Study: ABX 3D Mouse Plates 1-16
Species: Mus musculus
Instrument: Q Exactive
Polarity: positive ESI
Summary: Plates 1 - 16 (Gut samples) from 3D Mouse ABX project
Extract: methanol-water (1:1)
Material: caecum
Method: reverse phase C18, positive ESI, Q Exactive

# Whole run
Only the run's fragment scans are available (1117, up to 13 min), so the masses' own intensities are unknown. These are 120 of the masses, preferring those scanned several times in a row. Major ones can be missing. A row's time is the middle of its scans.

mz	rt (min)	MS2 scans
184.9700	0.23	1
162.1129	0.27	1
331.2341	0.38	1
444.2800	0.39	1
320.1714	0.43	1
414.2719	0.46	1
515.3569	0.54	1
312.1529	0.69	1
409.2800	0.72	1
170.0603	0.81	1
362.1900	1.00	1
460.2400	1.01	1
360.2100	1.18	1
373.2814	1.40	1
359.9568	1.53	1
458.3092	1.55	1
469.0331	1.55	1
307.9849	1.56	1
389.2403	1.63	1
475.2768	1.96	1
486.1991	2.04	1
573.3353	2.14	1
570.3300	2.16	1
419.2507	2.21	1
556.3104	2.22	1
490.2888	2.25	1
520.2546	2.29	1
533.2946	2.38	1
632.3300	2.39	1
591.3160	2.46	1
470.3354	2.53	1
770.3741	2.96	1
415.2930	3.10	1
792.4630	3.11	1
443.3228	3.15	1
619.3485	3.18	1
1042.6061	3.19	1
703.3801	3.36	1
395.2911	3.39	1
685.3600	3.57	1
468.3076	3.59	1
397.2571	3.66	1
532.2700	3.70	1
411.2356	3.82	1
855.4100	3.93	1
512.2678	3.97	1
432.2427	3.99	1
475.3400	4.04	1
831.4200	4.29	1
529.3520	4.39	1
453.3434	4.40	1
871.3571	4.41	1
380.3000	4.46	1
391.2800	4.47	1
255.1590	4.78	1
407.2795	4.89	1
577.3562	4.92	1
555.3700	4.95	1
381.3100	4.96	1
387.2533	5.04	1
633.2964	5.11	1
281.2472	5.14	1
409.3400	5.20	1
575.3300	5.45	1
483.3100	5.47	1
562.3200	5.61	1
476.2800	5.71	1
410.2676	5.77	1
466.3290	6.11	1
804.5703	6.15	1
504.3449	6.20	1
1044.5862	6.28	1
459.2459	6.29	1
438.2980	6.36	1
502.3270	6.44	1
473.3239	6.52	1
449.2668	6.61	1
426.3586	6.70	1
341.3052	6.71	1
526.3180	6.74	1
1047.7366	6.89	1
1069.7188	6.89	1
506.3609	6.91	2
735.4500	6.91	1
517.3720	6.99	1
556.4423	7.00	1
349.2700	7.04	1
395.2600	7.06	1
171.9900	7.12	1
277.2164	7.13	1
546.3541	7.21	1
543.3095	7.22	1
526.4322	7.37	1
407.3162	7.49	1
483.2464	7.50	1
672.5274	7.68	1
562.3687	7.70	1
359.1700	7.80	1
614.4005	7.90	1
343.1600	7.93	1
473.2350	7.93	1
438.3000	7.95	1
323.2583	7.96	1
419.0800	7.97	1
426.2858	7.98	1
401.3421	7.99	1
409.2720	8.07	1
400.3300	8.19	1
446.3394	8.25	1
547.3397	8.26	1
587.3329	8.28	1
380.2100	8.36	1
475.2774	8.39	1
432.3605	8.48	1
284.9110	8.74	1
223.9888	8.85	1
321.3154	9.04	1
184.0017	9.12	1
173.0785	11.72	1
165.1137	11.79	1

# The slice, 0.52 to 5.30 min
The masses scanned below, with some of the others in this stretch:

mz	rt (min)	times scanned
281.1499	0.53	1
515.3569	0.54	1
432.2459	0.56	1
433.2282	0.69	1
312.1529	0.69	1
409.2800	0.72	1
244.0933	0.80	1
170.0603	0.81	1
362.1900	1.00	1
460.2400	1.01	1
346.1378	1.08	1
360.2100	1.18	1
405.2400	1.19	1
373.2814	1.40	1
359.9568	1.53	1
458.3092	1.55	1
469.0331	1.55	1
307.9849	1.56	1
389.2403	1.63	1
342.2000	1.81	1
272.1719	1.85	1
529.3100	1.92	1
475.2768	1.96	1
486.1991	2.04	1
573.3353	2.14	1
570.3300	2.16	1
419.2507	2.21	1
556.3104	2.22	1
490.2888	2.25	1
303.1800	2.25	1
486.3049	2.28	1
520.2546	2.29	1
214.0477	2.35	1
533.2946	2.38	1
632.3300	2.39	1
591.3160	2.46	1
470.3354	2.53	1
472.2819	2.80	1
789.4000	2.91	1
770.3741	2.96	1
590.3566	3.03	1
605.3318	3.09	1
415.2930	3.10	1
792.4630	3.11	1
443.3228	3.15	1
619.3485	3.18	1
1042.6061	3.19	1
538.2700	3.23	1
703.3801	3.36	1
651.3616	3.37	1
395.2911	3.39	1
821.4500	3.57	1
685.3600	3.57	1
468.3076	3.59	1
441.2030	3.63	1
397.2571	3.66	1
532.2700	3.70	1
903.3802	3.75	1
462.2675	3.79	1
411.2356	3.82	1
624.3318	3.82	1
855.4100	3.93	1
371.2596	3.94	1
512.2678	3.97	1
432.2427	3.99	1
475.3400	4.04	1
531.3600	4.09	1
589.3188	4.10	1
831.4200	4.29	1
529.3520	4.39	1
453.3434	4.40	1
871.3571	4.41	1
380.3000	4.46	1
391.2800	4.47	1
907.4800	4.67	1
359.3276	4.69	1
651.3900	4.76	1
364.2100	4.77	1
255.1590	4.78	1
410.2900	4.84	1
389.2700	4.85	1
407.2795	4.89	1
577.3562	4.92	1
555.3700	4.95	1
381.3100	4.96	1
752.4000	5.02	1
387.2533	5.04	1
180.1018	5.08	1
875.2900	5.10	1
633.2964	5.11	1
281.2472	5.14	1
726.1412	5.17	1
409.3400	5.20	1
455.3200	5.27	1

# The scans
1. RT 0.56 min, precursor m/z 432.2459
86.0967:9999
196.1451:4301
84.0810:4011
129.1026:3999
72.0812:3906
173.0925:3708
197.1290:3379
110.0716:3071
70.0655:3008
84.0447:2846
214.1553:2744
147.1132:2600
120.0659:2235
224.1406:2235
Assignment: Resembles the [M+H]+ spectrum of glutaminylleucyllysine (CC(C)CC(NC(=O)C(N)CCC(N)=O)C(=O)NC(CCCCN)C(=O)O, m/z 388.2554); the precursor differs by +CO2. That gives C18H33N5O7 ([M+H]+). The scaffold is a hypothesis.
Peak formulas, by exact mass: 70.0655 C4H8N+ | 72.0812 C4H10N+ | 84.0447 C4H6NO+ | 84.0810 C5H10N+ | 86.0967 C5H12N+ | 110.0716 C5H8N3+ | 129.1026 C6H13N2O+ | 147.1132 C6H15N2O2+ | 173.0925 C7H13N2O3+ | 196.1451 C10H18N3O+ | 197.1290 C10H17N2O2+ | 214.1553 C10H20N3O2+ | 224.1406 C11H18N3O2+

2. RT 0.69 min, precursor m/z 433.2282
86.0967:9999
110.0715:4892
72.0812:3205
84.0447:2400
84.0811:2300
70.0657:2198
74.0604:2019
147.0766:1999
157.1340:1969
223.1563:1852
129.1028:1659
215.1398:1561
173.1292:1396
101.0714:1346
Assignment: Likely formula C18H32N4O8 ([M+H]+, ion C18H33N4O8+). This scan alone may not settle the call. Confidence 0.73.
Peak formulas, by exact mass: 70.0657 C4H8N+ | 72.0812 C4H10N+ | 74.0604 C3H8NO+ | 84.0447 C4H6NO+ | 84.0811 C5H10N+ | 86.0967 C5H12N+ | 101.0714 C4H9N2O+ | 110.0715 C5H8N3+ | 129.1028 C6H13N2O+ | 147.0766 C5H11N2O3+ | 157.1340 C8H17N2O+ | 173.1292 C8H17N2O2+ | 215.1398 C10H19N2O3+ | 223.1563 C11H19N4O+

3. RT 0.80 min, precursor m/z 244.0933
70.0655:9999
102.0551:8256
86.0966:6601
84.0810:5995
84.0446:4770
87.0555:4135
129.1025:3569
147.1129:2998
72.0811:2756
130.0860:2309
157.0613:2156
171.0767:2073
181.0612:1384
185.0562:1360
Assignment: Composition C9H14N3O5+; not identified further. Confidence 0.98.
Peak formulas, by exact mass: 70.0655 C4H8N+ (C5H6N2O5 lost) | 72.0811 C4H10N+ (C5H4N2O5 lost) | 84.0446 C4H6NO+ (C5H8N2O4 lost) | 84.0810 C5H10N+ (C4H4N2O5 lost) | 86.0966 C5H12N+ (C4H2N2O5 lost) | 87.0555 C3H7N2O+ (C6H7NO4 lost) | 102.0551 C4H8NO2+ (C5H6N2O3 lost) | 129.1025 C6H13N2O+ (C3HNO4 lost) | 130.0860 C6H12NO2+ (C3H2N2O3 lost) | 157.0613 C6H9N2O3+ (C3H5NO2 lost) | 171.0767 C7H11N2O3+ (C2H3NO2 lost) | 181.0612 C8H9N2O3+ (CH5NO2 lost) | 185.0562 C7H9N2O4+ (C2H5NO lost)

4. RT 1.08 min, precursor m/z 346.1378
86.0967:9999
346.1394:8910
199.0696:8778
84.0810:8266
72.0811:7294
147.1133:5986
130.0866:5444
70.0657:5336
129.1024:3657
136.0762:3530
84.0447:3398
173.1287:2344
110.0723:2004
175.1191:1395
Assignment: Likely formula C15H21N3O5 ([M+Na]+, ion C15H21N3NaO5+). Confidence 0.91.
Peak formulas, by exact mass: 70.0657 C4H8N+ | 72.0811 C4H10N+ | 84.0447 C4H6NO+ | 84.0810 C5H10N+ | 86.0967 C5H12N+ | 110.0723 C5H8N3+ | 129.1024 C6H13N2O+ | 130.0866 C6H12NO2+ | 136.0762 C8H10NO+ | 147.1133 C6H15N2O2+ (C9H6NNaO3 lost) | 173.1287 C8H17N2O2+ (C7H4NNaO3 lost) | 199.0696 C6H12N2NaO4+ (C9H9NO lost) | 346.1394 C15H21N3NaO5+ precursor
Ranked candidates for C15H21N3O5 [M+Na]+: Ser-Ala-Phe, CC(NC(=O)C(N)CO)C(=O)NC(Cc1ccccc1)C(=O)O: 13% | Ala-Ser-Phe, CC(N)C(=O)NC(CO)C(=O)NC(Cc1ccccc1)C(=O)O: 5% | none of these: 82%

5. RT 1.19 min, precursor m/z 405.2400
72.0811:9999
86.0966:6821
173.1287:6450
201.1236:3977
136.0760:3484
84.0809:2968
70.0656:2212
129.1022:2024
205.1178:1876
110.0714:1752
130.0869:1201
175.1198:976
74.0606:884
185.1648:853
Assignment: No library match. Candidate ion formulas, none certain: C22H33N2O5+ 0.12. Fragments with one fitting formula: 173.1287 C8H17N2O2+, 136.0760 C8H10NO+, 130.0869 C6H12NO2+, 110.0714 C5H8N3+, 86.0966 C5H12N+, 84.0809 C5H10N+, 74.0606 C3H8NO+, 72.0811 C4H10N+, 70.0656 C4H8N+.

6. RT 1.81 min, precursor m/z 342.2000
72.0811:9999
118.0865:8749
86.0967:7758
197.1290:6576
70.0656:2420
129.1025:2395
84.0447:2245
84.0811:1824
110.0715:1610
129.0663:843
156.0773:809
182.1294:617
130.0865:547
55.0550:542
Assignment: Composition C14H29N3NaO5+; not identified further. This ion alone may not settle the call. Confidence 0.90.
Peak formulas, by exact mass: 55.0550 C4H7+ | 70.0656 C4H8N+ | 72.0811 C4H10N+ | 84.0447 C4H6NO+ | 84.0811 C5H10N+ | 86.0967 C5H12N+ | 110.0715 C5H8N3+ | 118.0865 C5H12NO2+ | 129.0663 C5H9N2O2+ | 129.1025 C6H13N2O+ | 130.0865 C6H12NO2+ | 156.0773 C6H10N3O2+ | 182.1294 C9H16N3O+ | 197.1290 C10H17N2O2+

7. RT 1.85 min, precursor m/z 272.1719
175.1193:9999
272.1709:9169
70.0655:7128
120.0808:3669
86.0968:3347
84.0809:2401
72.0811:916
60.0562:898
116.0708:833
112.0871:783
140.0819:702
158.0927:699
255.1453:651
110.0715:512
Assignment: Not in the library, but it fragments like isoleucylarginine (CCC(C)C(N)C(=O)NC(CCCN=C(N)N)C(=O)O) offset by -16.0313 = -CH4. Formula C11H21N5O3, [M+H]+. The link is tentative.
Peak formulas, by exact mass: 70.0655 C4H8N+ | 72.0811 C4H10N+ | 84.0809 C5H10N+ (C6H12N4O3 lost) | 86.0968 C5H12N+ (C6H10N4O3 lost) | 110.0715 C5H8N3+ (C6H14N2O3 lost) | 112.0871 C5H10N3+ (C6H12N2O3 lost) | 116.0708 C5H10NO2+ (C6H12N4O lost) | 120.0808 C8H10N+ (C3H12N4O3 lost) | 140.0819 C6H10N3O+ (C5H12N2O2 lost) | 158.0927 C6H12N3O2+ (C5H10N2O lost) | 175.1193 C6H15N4O2+ (C5H7NO lost) | 255.1453 C11H19N4O3+ (NH3 lost) | 272.1709 C11H22N5O3+ precursor

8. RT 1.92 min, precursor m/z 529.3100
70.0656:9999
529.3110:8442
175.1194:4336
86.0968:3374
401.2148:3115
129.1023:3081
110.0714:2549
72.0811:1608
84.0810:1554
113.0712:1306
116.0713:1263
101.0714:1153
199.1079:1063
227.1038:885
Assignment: Likely formula C22H40N8O7 ([M+H]+, ion C22H41N8O7+). Confidence 0.91.
Peak formulas, by exact mass: 70.0656 C4H8N+ | 72.0811 C4H10N+ | 84.0810 C5H10N+ | 86.0968 C5H12N+ | 101.0714 C4H9N2O+ | 110.0714 C5H8N3+ | 113.0712 C5H9N2O+ | 116.0713 C5H10NO2+ | 129.1023 C6H13N2O+ | 175.1194 C6H15N4O2+ | 199.1079 C9H15N2O3+ | 401.2148 C16H29N6O6+ (C6H12N2O lost) | 529.3110 C22H41N8O7+ precursor
Ranked candidates for C22H40N8O7 [M+H]+: N=C(N)NCCCC(NC(=O)C(CCC(=O)O)NC(=O)C1CCCN1)C(=O)NC(CCCCN)C(=O)O (in silico): 7% | N=C(N)NCCCC(N)C(=O)N1CCCC1C(=O)NC(CCC(=O)O)C(=O)NC(CCCCN)C(=O)O (in silico): 3% | N=C(N)NCCCC(NC(=O)C(CCC(=O)O)NC(=O)C1CCCN1C(=O)C(N)CCCCN)C(=O)O (in silico): 3% | none of these: 87%

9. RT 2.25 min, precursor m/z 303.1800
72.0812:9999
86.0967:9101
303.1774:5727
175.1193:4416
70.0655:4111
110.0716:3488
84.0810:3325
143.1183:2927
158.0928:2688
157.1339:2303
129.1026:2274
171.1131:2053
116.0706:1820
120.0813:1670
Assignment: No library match. No confident formula. Fragments with one fitting formula: 171.1131 C8H15N2O2+, 158.0928 C6H12N3O2+, 157.1339 C8H17N2O+, 143.1183 C7H15N2O+, 129.1026 C6H13N2O+, 120.0813 C8H10N+, 116.0706 C5H10NO2+, 110.0716 C5H8N3+, 86.0967 C5H12N+, 84.0810 C5H10N+, 72.0812 C4H10N+, 70.0655 C4H8N+.

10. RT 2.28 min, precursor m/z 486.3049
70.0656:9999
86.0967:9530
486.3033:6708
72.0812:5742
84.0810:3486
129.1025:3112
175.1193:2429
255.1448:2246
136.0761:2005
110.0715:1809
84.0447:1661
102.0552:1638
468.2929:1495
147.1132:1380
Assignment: Likely formula C21H39N7O6 ([M+H]+, ion C21H40N7O6+). Confidence 0.97.
Peak formulas, by exact mass: 70.0656 C4H8N+ | 72.0812 C4H10N+ | 84.0447 C4H6NO+ | 84.0810 C5H10N+ | 86.0967 C5H12N+ | 102.0552 C4H8NO2+ | 110.0715 C5H8N3+ | 129.1025 C6H13N2O+ | 136.0761 C8H10NO+ | 147.1132 C6H15N2O2+ | 175.1193 C6H15N4O2+ | 255.1448 C11H19N4O3+ | 468.2929 C21H38N7O5+ (H2O lost) | 486.3033 C21H40N7O6+ precursor

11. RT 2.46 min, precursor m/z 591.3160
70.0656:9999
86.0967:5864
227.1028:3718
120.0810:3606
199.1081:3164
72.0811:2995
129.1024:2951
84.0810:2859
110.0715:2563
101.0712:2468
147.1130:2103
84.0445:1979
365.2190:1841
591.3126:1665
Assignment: Likely formula C28H42N6O8 ([M+H]+, ion C28H43N6O8+). Confidence 0.91.
Peak formulas, by exact mass: 70.0656 C4H8N+ | 72.0811 C4H10N+ | 84.0445 C4H6NO+ | 84.0810 C5H10N+ | 86.0967 C5H12N+ | 101.0712 C4H9N2O+ | 110.0715 C5H8N3+ | 120.0810 C8H10N+ | 129.1024 C6H13N2O+ | 147.1130 C6H15N2O2+ | 199.1081 C9H15N2O3+ | 227.1028 C10H15N2O4+ | 591.3126 C28H43N6O8+ precursor
Ranked candidates for C28H42N6O8 [M+H]+: CC(NC(=O)C(Cc1ccccc1)NC(=O)C(CCC(=O)O)NC(=O)C1CCCN1)C(=O)NC(CCCCN)C(=O)O (in silico): 22% | none of these: 78%

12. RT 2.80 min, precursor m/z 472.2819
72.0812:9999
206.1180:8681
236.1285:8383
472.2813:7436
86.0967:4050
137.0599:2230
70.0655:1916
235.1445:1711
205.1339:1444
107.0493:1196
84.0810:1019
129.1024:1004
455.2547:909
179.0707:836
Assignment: Likely formula C26H37N3O5 ([M+H]+, ion C26H38N3O5+). Confidence 0.93.
Peak formulas, by exact mass: 70.0655 C4H8N+ | 72.0812 C4H10N+ | 84.0810 C5H10N+ | 86.0967 C5H12N+ | 107.0493 C7H7O+ | 129.1024 C6H13N2O+ | 137.0599 C8H9O2+ | 179.0707 C10H11O3+ | 205.1339 C12H17N2O+ | 206.1180 C12H16NO2+ | 235.1445 C13H19N2O2+ | 236.1285 C13H18NO3+ | 455.2547 C26H35N2O5+ (NH3 lost) | 472.2813 C26H38N3O5+ precursor
Ranked candidates for C26H37N3O5 [M+H]+: COc1cc(CCC(=O)NCCCN(CCCCN)C(=O)CCc2ccc(O)cc2)ccc1O (in silico): 12% | COc1cc(CCC(=O)N(CCCCN)CCCNC(=O)CCc2ccc(O)cc2)ccc1O (in silico): 5% | none of these: 83%

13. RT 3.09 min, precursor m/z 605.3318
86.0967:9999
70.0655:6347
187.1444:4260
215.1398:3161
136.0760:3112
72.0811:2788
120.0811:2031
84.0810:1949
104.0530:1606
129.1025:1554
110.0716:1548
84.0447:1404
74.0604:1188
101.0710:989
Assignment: Likely formula C29H44N6O8 ([M+H]+, ion C29H45N6O8+). This scan alone may not settle the call. Confidence 0.79.
Peak formulas, by exact mass: 70.0655 C4H8N+ | 72.0811 C4H10N+ | 74.0604 C3H8NO+ | 84.0447 C4H6NO+ | 84.0810 C5H10N+ | 86.0967 C5H12N+ | 101.0710 C4H9N2O+ | 110.0716 C5H8N3+ | 120.0811 C8H10N+ | 129.1025 C6H13N2O+ | 136.0760 C8H10NO+ | 187.1444 C9H19N2O2+ | 215.1398 C10H19N2O3+

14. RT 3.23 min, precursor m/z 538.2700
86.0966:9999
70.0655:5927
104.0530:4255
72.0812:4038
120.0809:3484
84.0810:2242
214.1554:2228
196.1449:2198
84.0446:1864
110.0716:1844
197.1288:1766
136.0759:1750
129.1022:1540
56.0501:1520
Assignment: Likely formula C25H39N5O6S ([M+H]+, ion C25H40N5O6S+). Confidence 0.98. Likely class: Polypeptides.
Peak formulas, by exact mass: 56.0501 C3H6N+ | 70.0655 C4H8N+ | 72.0812 C4H10N+ | 84.0446 C4H6NO+ | 84.0810 C5H10N+ | 86.0966 C5H12N+ | 104.0530 C4H10NS+ | 110.0716 C5H8N3+ | 120.0809 C8H10N+ | 129.1022 C6H13N2O+ | 136.0759 C8H10NO+ | 196.1449 C10H18N3O+ | 197.1288 C10H17N2O2+ | 214.1554 C10H20N3O2+
Ranked candidates for C25H39N5O6S [M+H]+: CCC(C)C(NC(=O)C(N)CCC(N)=O)C(=O)NC(CCSC)C(=O)NC(Cc1ccccc1)C(=O)O (in silico): 11% | none of these: 89%

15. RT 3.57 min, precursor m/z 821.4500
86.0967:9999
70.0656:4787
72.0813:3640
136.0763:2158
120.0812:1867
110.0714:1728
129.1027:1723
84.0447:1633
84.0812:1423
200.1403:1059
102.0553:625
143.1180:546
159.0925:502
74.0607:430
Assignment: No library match. No confident formula. Fragments with one fitting formula: 159.0925 C10H11N2+, 143.1180 C7H15N2O+, 136.0763 C8H10NO+, 129.1027 C6H13N2O+, 120.0812 C8H10N+, 110.0714 C5H8N3+, 102.0553 C4H8NO2+, 86.0967 C5H12N+, 84.0812 C5H10N+, 84.0447 C4H6NO+, 72.0813 C4H10N+, 70.0656 C4H8N+.

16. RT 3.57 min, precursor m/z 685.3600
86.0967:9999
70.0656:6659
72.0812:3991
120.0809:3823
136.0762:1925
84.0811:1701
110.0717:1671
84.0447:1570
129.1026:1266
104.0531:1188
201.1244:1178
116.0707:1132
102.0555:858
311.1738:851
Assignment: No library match. No confident formula. Fragments with one fitting formula: 136.0762 C8H10NO+, 129.1026 C6H13N2O+, 120.0809 C8H10N+, 116.0707 C5H10NO2+, 110.0717 C5H8N3+, 102.0555 C4H8NO2+, 86.0967 C5H12N+, 84.0811 C5H10N+, 84.0447 C4H6NO+, 72.0812 C4H10N+, 70.0656 C4H8N+.

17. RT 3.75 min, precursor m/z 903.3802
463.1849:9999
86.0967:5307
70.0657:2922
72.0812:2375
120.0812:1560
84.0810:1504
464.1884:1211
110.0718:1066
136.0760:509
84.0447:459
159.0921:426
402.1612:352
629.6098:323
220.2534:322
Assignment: [2M+Na]+ of C24H28N2O6, probably Diferuloyl putrescine, COc1cc(C=CC(=O)NCCCCNC(=O)C=Cc2ccc(O)c(OC)c2)ccc1O. This ion alone may not settle the call. Confidence 0.80.
Peak formulas, by exact mass: 70.0657 C4H8N+ | 72.0812 C4H10N+ | 84.0447 C4H6NO+ | 84.0810 C5H10N+ | 86.0967 C5H12N+ | 110.0718 C5H8N3+ | 120.0812 C8H10N+ | 136.0760 C8H10NO+ | 159.0921 C10H11N2+

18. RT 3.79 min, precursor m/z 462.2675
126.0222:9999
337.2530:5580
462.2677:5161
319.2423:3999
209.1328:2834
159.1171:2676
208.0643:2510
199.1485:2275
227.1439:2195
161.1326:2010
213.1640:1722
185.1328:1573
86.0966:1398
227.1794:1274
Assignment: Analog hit: Taurodeoxycholic acid | CC(CCC(=O)NCCS(=O)(=O)O)C1CCC2C3CCC4CC(O)CCC4(C)C3CC(O)C12C | [M+H-2H2O]+ | delta -2.0157 | -H2. That gives C26H40NO4S+. The link is tentative.
Peak formulas, by exact mass: 126.0222 C2H8NO3S+ | 159.1171 C12H15+ | 161.1326 C12H17+ | 185.1328 C14H17+ | 199.1485 C15H19+ | 208.0643 C7H14NO4S+ | 209.1328 C16H17+ | 213.1640 C16H21+ | 227.1439 C16H19O+ | 227.1794 C17H23+ | 319.2423 C24H31+ | 337.2530 C24H33O+ (C2H7NO3S lost) | 462.2677 C26H40NO4S+ precursor

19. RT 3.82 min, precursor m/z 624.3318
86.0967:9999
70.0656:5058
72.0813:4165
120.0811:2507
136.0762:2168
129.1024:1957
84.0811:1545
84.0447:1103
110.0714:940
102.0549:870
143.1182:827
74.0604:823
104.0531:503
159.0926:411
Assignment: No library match. No confident formula. Fragments with one fitting formula: 143.1182 C7H15N2O+, 136.0762 C8H10NO+, 129.1024 C6H13N2O+, 120.0811 C8H10N+, 110.0714 C5H8N3+, 102.0549 C4H8NO2+, 86.0967 C5H12N+, 84.0811 C5H10N+, 84.0447 C4H6NO+, 74.0604 C3H8NO+, 72.0813 C4H10N+, 70.0656 C4H8N+.

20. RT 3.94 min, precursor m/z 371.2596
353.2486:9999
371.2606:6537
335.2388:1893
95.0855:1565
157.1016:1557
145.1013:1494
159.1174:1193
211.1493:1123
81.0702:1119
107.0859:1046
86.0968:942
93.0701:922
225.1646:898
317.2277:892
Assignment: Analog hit: Muricholic acid | CC(CCC(=O)O)C1CCC2C3C(O)C(O)C4CC(O)CCC4(C)C3CCC12C | [M+H-2H2O]+ | delta -2.0157 | -H2. Ion formula C24H35O3+. The scaffold is a hypothesis.
Peak formulas, by exact mass: 81.0702 C6H9+ | 93.0701 C7H9+ | 95.0855 C7H11+ | 107.0859 C8H11+ | 145.1013 C11H13+ | 157.1016 C12H13+ | 159.1174 C12H15+ | 211.1493 C16H19+ (C8H16O3 lost) | 225.1646 C17H21+ (C7H14O3 lost) | 317.2277 C24H29+ (3 H2O lost) | 335.2388 C24H31O+ (2 H2O lost) | 353.2486 C24H33O2+ (H2O lost) | 371.2606 C24H35O3+ precursor

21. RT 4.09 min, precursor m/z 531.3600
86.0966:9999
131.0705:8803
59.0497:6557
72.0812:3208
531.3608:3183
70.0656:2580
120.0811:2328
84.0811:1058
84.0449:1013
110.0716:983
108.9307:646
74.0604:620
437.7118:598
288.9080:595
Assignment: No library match. No confident formula. Fragments with one fitting formula: 131.0705 C6H11O3+, 120.0811 C8H10N+, 110.0716 C5H8N3+, 86.0966 C5H12N+, 84.0811 C5H10N+, 84.0449 C4H6NO+, 74.0604 C3H8NO+, 72.0812 C4H10N+, 70.0656 C4H8N+, 59.0497 C3H7O+.

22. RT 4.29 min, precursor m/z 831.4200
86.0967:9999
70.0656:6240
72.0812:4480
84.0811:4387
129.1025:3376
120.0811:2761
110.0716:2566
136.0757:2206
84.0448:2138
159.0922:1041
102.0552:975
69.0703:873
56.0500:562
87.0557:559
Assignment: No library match. No confident formula. Fragments with one fitting formula: 159.0922 C10H11N2+, 129.1025 C6H13N2O+, 120.0811 C8H10N+, 110.0716 C5H8N3+, 102.0552 C4H8NO2+, 87.0557 C3H7N2O+, 86.0967 C5H12N+, 84.0811 C5H10N+, 84.0448 C4H6NO+, 72.0812 C4H10N+, 70.0656 C4H8N+, 69.0703 C5H9+, 56.0500 C3H6N+.

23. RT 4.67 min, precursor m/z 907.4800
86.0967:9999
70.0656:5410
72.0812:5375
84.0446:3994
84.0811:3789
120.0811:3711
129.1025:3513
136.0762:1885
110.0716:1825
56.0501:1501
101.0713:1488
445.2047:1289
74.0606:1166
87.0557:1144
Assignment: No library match. No confident formula. Fragments with one fitting formula: 136.0762 C8H10NO+, 129.1025 C6H13N2O+, 120.0811 C8H10N+, 110.0716 C5H8N3+, 101.0713 C4H9N2O+, 87.0557 C3H7N2O+, 86.0967 C5H12N+, 84.0811 C5H10N+, 84.0446 C4H6NO+, 74.0606 C3H8NO+, 72.0812 C4H10N+, 70.0656 C4H8N+, 56.0501 C3H6N+.

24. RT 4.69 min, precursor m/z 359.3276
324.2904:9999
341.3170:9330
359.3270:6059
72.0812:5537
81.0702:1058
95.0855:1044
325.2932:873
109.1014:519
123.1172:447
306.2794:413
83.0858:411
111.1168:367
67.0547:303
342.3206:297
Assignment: Likely formula C20H42N2O3 ([M+H]+, ion C20H43N2O3+). Confidence 0.99.
Peak formulas, by exact mass: 72.0812 C4H10N+ | 81.0702 C6H9+ | 83.0858 C6H11+ | 95.0855 C7H11+ | 109.1014 C8H13+ | 123.1172 C9H15+ | 306.2794 C20H36NO+ (2 H2O + NH3 lost) | 324.2904 C20H38NO2+ (H2O + NH3 lost) | 341.3170 C20H41N2O2+ (H2O lost) | 359.3270 C20H43N2O3+ precursor
Ranked candidates for C20H42N2O3 [M+H]+: NCCCCNC(=O)CCCCCCCCC(O)CCCCCCO (in silico): 9% | NCCCCNC(=O)CCCCCCCC(O)CCCCCCCO (in silico): 7% | none of these: 84%

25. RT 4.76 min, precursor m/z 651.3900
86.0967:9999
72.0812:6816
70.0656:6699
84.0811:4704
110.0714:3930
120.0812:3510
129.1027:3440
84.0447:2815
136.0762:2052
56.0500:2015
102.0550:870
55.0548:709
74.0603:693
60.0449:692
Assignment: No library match. No confident formula. Fragments with one fitting formula: 136.0762 C8H10NO+, 129.1027 C6H13N2O+, 120.0812 C8H10N+, 110.0714 C5H8N3+, 102.0550 C4H8NO2+, 86.0967 C5H12N+, 84.0811 C5H10N+, 84.0447 C4H6NO+, 74.0603 C3H8NO+, 72.0812 C4H10N+, 70.0656 C4H8N+, 60.0449 C2H6NO+, 56.0500 C3H6N+, 55.0548 C4H7+.

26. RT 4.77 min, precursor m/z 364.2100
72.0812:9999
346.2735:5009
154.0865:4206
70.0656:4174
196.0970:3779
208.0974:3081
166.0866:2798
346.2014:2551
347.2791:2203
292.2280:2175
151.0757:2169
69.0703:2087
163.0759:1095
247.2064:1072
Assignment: Likely formula C18H31NO5 ([M+Na]+, ion C18H31NNaO5+). This scan alone may not settle the call. Confidence 0.89.
Peak formulas, by exact mass: 69.0703 C5H9+ | 70.0656 C4H8N+ | 72.0812 C4H10N+ | 151.0757 C9H11O2+ | 154.0865 C8H12NO2+ | 163.0759 C10H11O2+ | 166.0866 C9H12NO2+ (C9H19NaO3 lost) | 196.0970 C10H14NO3+ (C8H17NaO2 lost) | 208.0974 C11H14NO3+ | 247.2064 C17H27O+ (CH4NNaO4 lost)

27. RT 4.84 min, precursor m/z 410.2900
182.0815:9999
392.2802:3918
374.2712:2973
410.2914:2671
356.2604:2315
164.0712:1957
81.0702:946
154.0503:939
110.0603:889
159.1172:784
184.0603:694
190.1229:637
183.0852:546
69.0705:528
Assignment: Composition C23H40NO5+; not identified further. Confidence 0.99.
Peak formulas, by exact mass: 69.0705 C5H9+ | 81.0702 C6H9+ | 110.0603 C6H8NO+ | 154.0503 C7H8NO3+ | 159.1172 C12H15+ | 164.0712 C9H10NO2+ | 182.0815 C9H12NO3+ | 184.0603 C8H10NO4+ | 190.1229 C12H16NO+ | 356.2604 C23H34NO2+ (3 H2O lost) | 374.2712 C23H36NO3+ (2 H2O lost) | 392.2802 C23H38NO4+ (H2O lost) | 410.2914 C23H40NO5+ precursor

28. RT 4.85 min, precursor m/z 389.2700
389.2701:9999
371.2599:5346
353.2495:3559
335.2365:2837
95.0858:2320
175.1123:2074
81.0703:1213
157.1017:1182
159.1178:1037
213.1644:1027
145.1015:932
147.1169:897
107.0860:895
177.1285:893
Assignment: [M+H]+ of C24H36O4; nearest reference CC(CCC(=O)O)C1CCC2C3C(=O)CC4CC(=O)CCC4(C)C3CCC12C, or a close isomer. The spectrum does not separate it from CC(CCC(=O)O)C1CCC2C3CC(=O)C4CC(=O)CCC4(C)C3CCC12C.
Peak formulas, by exact mass: 81.0703 C6H9+ | 95.0858 C7H11+ | 107.0860 C8H11+ | 145.1015 C11H13+ | 147.1169 C11H15+ | 157.1017 C12H13+ | 159.1178 C12H15+ | 175.1123 C12H15O+ | 177.1285 C12H17O+ | 213.1644 C16H21+ (C8H16O4 lost) | 335.2365 C24H31O+ (3 H2O lost) | 353.2495 C24H33O2+ (2 H2O lost) | 371.2599 C24H35O3+ (H2O lost) | 389.2701 C24H37O4+ precursor

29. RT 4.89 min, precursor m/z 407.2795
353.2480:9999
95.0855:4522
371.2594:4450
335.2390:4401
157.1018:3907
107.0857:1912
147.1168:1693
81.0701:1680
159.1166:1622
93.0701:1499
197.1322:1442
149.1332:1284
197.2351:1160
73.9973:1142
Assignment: Likely formula C24H38O5 ([M+H]+, ion C24H39O5+). Confidence 0.89.
Peak formulas, by exact mass: 81.0701 C6H9+ | 93.0701 C7H9+ | 95.0855 C7H11+ | 107.0857 C8H11+ | 147.1168 C11H15+ | 149.1332 C11H17+ | 157.1018 C12H13+ | 159.1166 C12H15+ | 197.1322 C15H17+ | 335.2390 C24H31O+ | 353.2480 C24H33O2+ (3 H2O lost) | 371.2594 C24H35O3+ (2 H2O lost)

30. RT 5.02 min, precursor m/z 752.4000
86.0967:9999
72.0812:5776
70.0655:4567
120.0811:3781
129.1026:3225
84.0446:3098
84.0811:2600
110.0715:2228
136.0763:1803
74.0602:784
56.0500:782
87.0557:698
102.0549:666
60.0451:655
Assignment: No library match. No confident formula. Fragments with one fitting formula: 136.0763 C8H10NO+, 129.1026 C6H13N2O+, 120.0811 C8H10N+, 110.0715 C5H8N3+, 102.0549 C4H8NO2+, 87.0557 C3H7N2O+, 86.0967 C5H12N+, 84.0811 C5H10N+, 84.0446 C4H6NO+, 74.0602 C3H8NO+, 72.0812 C4H10N+, 70.0655 C4H8N+, 60.0451 C2H6NO+, 56.0500 C3H6N+.

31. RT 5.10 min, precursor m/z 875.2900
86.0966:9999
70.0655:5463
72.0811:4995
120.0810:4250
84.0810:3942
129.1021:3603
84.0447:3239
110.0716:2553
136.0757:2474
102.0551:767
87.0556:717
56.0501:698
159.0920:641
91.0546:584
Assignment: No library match. No confident formula. Fragments with one fitting formula: 159.0920 C10H11N2+, 120.0810 C8H10N+, 110.0716 C5H8N3+, 102.0551 C4H8NO2+, 91.0546 C7H7+, 87.0556 C3H7N2O+, 86.0966 C5H12N+, 84.0810 C5H10N+, 84.0447 C4H6NO+, 72.0811 C4H10N+, 70.0655 C4H8N+, 56.0501 C3H6N+.

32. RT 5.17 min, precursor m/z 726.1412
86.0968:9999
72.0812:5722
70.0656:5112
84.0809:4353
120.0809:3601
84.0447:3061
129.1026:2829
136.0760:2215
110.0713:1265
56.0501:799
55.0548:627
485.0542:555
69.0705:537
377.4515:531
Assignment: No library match. No confident formula. Fragments with one fitting formula: 136.0760 C8H10NO+, 129.1026 C6H13N2O+, 120.0809 C8H10N+, 110.0713 C5H8N3+, 86.0968 C5H12N+, 84.0809 C5H10N+, 84.0447 C4H6NO+, 72.0812 C4H10N+, 70.0656 C4H8N+, 69.0705 C5H9+, 56.0501 C3H6N+, 55.0548 C4H7+.

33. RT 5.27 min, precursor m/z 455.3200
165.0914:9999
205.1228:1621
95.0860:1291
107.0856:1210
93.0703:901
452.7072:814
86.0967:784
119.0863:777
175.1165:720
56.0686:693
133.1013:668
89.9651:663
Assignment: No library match. No confident formula. Fragments with one fitting formula: 133.1013 C10H13+, 119.0863 C9H11+, 107.0856 C8H11+, 95.0860 C7H11+, 93.0703 C7H9+, 86.0967 C5H12N+.

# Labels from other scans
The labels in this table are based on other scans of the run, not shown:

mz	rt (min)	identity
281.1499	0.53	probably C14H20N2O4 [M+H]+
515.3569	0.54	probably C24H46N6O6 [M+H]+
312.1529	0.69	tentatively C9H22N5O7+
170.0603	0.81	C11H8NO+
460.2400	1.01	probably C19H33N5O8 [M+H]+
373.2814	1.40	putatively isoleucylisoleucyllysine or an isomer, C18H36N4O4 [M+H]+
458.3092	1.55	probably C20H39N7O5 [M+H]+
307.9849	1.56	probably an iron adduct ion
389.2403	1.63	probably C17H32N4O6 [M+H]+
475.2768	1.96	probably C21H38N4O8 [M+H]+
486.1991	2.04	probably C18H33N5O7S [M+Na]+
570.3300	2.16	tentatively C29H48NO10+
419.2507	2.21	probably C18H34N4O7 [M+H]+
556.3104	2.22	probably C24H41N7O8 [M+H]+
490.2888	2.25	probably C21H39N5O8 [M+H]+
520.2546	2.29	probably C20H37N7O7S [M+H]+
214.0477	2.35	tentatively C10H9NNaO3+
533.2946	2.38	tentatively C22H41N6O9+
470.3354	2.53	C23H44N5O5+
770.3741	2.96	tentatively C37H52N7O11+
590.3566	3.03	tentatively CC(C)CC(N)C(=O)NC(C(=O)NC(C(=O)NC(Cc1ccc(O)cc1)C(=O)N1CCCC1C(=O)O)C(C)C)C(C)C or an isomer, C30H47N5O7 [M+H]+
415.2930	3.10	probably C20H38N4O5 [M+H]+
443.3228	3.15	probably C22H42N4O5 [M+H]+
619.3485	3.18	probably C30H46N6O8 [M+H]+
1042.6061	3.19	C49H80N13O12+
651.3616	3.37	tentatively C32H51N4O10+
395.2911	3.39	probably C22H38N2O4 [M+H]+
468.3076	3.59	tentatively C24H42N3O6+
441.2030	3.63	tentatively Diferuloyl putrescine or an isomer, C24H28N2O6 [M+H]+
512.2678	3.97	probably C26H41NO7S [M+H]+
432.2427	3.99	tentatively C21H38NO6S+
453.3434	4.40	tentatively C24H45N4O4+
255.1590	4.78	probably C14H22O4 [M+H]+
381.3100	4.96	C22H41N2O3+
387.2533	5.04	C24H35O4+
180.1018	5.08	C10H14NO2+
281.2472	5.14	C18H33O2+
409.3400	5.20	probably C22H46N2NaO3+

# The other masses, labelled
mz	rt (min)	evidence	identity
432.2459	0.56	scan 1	probably C18H33N5O7 [M+H]+
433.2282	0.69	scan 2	probably C18H32N4O8 [M+H]+
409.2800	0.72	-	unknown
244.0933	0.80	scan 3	C9H14N3O5+
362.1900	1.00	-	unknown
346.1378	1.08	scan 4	probably C15H21N3O5 [M+Na]+
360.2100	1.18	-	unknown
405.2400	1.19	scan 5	unknown
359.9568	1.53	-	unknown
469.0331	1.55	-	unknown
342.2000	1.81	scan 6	probably C14H29N3NaO5+
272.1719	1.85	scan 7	probably C11H21N5O3 [M+H]+
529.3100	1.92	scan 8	probably C22H40N8O7 [M+H]+
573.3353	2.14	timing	probably [M+NH4]+ of the molecule that gives 556.3104 (C24H41N7O8)
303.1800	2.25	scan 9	unknown
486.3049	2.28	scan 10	probably C21H39N7O6 [M+H]+
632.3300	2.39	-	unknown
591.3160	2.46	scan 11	probably C28H42N6O8 [M+H]+
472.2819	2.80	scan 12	probably C26H37N3O5 [M+H]+
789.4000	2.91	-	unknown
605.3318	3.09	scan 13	probably C29H44N6O8 [M+H]+
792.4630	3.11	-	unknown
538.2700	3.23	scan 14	probably C25H39N5O6S [M+H]+
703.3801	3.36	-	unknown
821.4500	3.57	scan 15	unknown
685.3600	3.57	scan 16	unknown
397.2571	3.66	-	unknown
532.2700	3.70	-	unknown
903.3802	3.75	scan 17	likely Diferuloyl putrescine, C24H28N2O6 [2M+Na]+
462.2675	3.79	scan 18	C26H40NO4S+
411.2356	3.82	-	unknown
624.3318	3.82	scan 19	unknown
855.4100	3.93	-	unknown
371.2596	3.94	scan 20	C24H35O3+
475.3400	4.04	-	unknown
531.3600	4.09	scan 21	unknown
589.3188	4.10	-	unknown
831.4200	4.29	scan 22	unknown
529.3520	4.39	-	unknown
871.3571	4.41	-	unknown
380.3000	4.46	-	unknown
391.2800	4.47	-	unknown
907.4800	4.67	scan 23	unknown
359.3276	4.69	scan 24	probably C20H42N2O3 [M+H]+
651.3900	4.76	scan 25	unknown
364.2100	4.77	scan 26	probably C18H31NO5 [M+Na]+
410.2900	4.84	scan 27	C23H40NO5+
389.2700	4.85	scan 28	tentatively CC(CCC(=O)O)C1CCC2C3C(=O)CC4CC(=O)CCC4(C)C3CCC12C or an isomer, C24H36O4 [M+H]+
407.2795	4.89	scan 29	probably C24H38O5 [M+H]+
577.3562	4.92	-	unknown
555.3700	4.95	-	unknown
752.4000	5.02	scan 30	unknown
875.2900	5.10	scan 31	unknown
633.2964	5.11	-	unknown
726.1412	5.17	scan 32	unknown
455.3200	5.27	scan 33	unknown

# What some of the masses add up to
- At 2.22 min, 2 masses probably come from one molecule, C24H41N7O8: 556.3104 [M+H]+ and 573.3353 [M+NH4]+.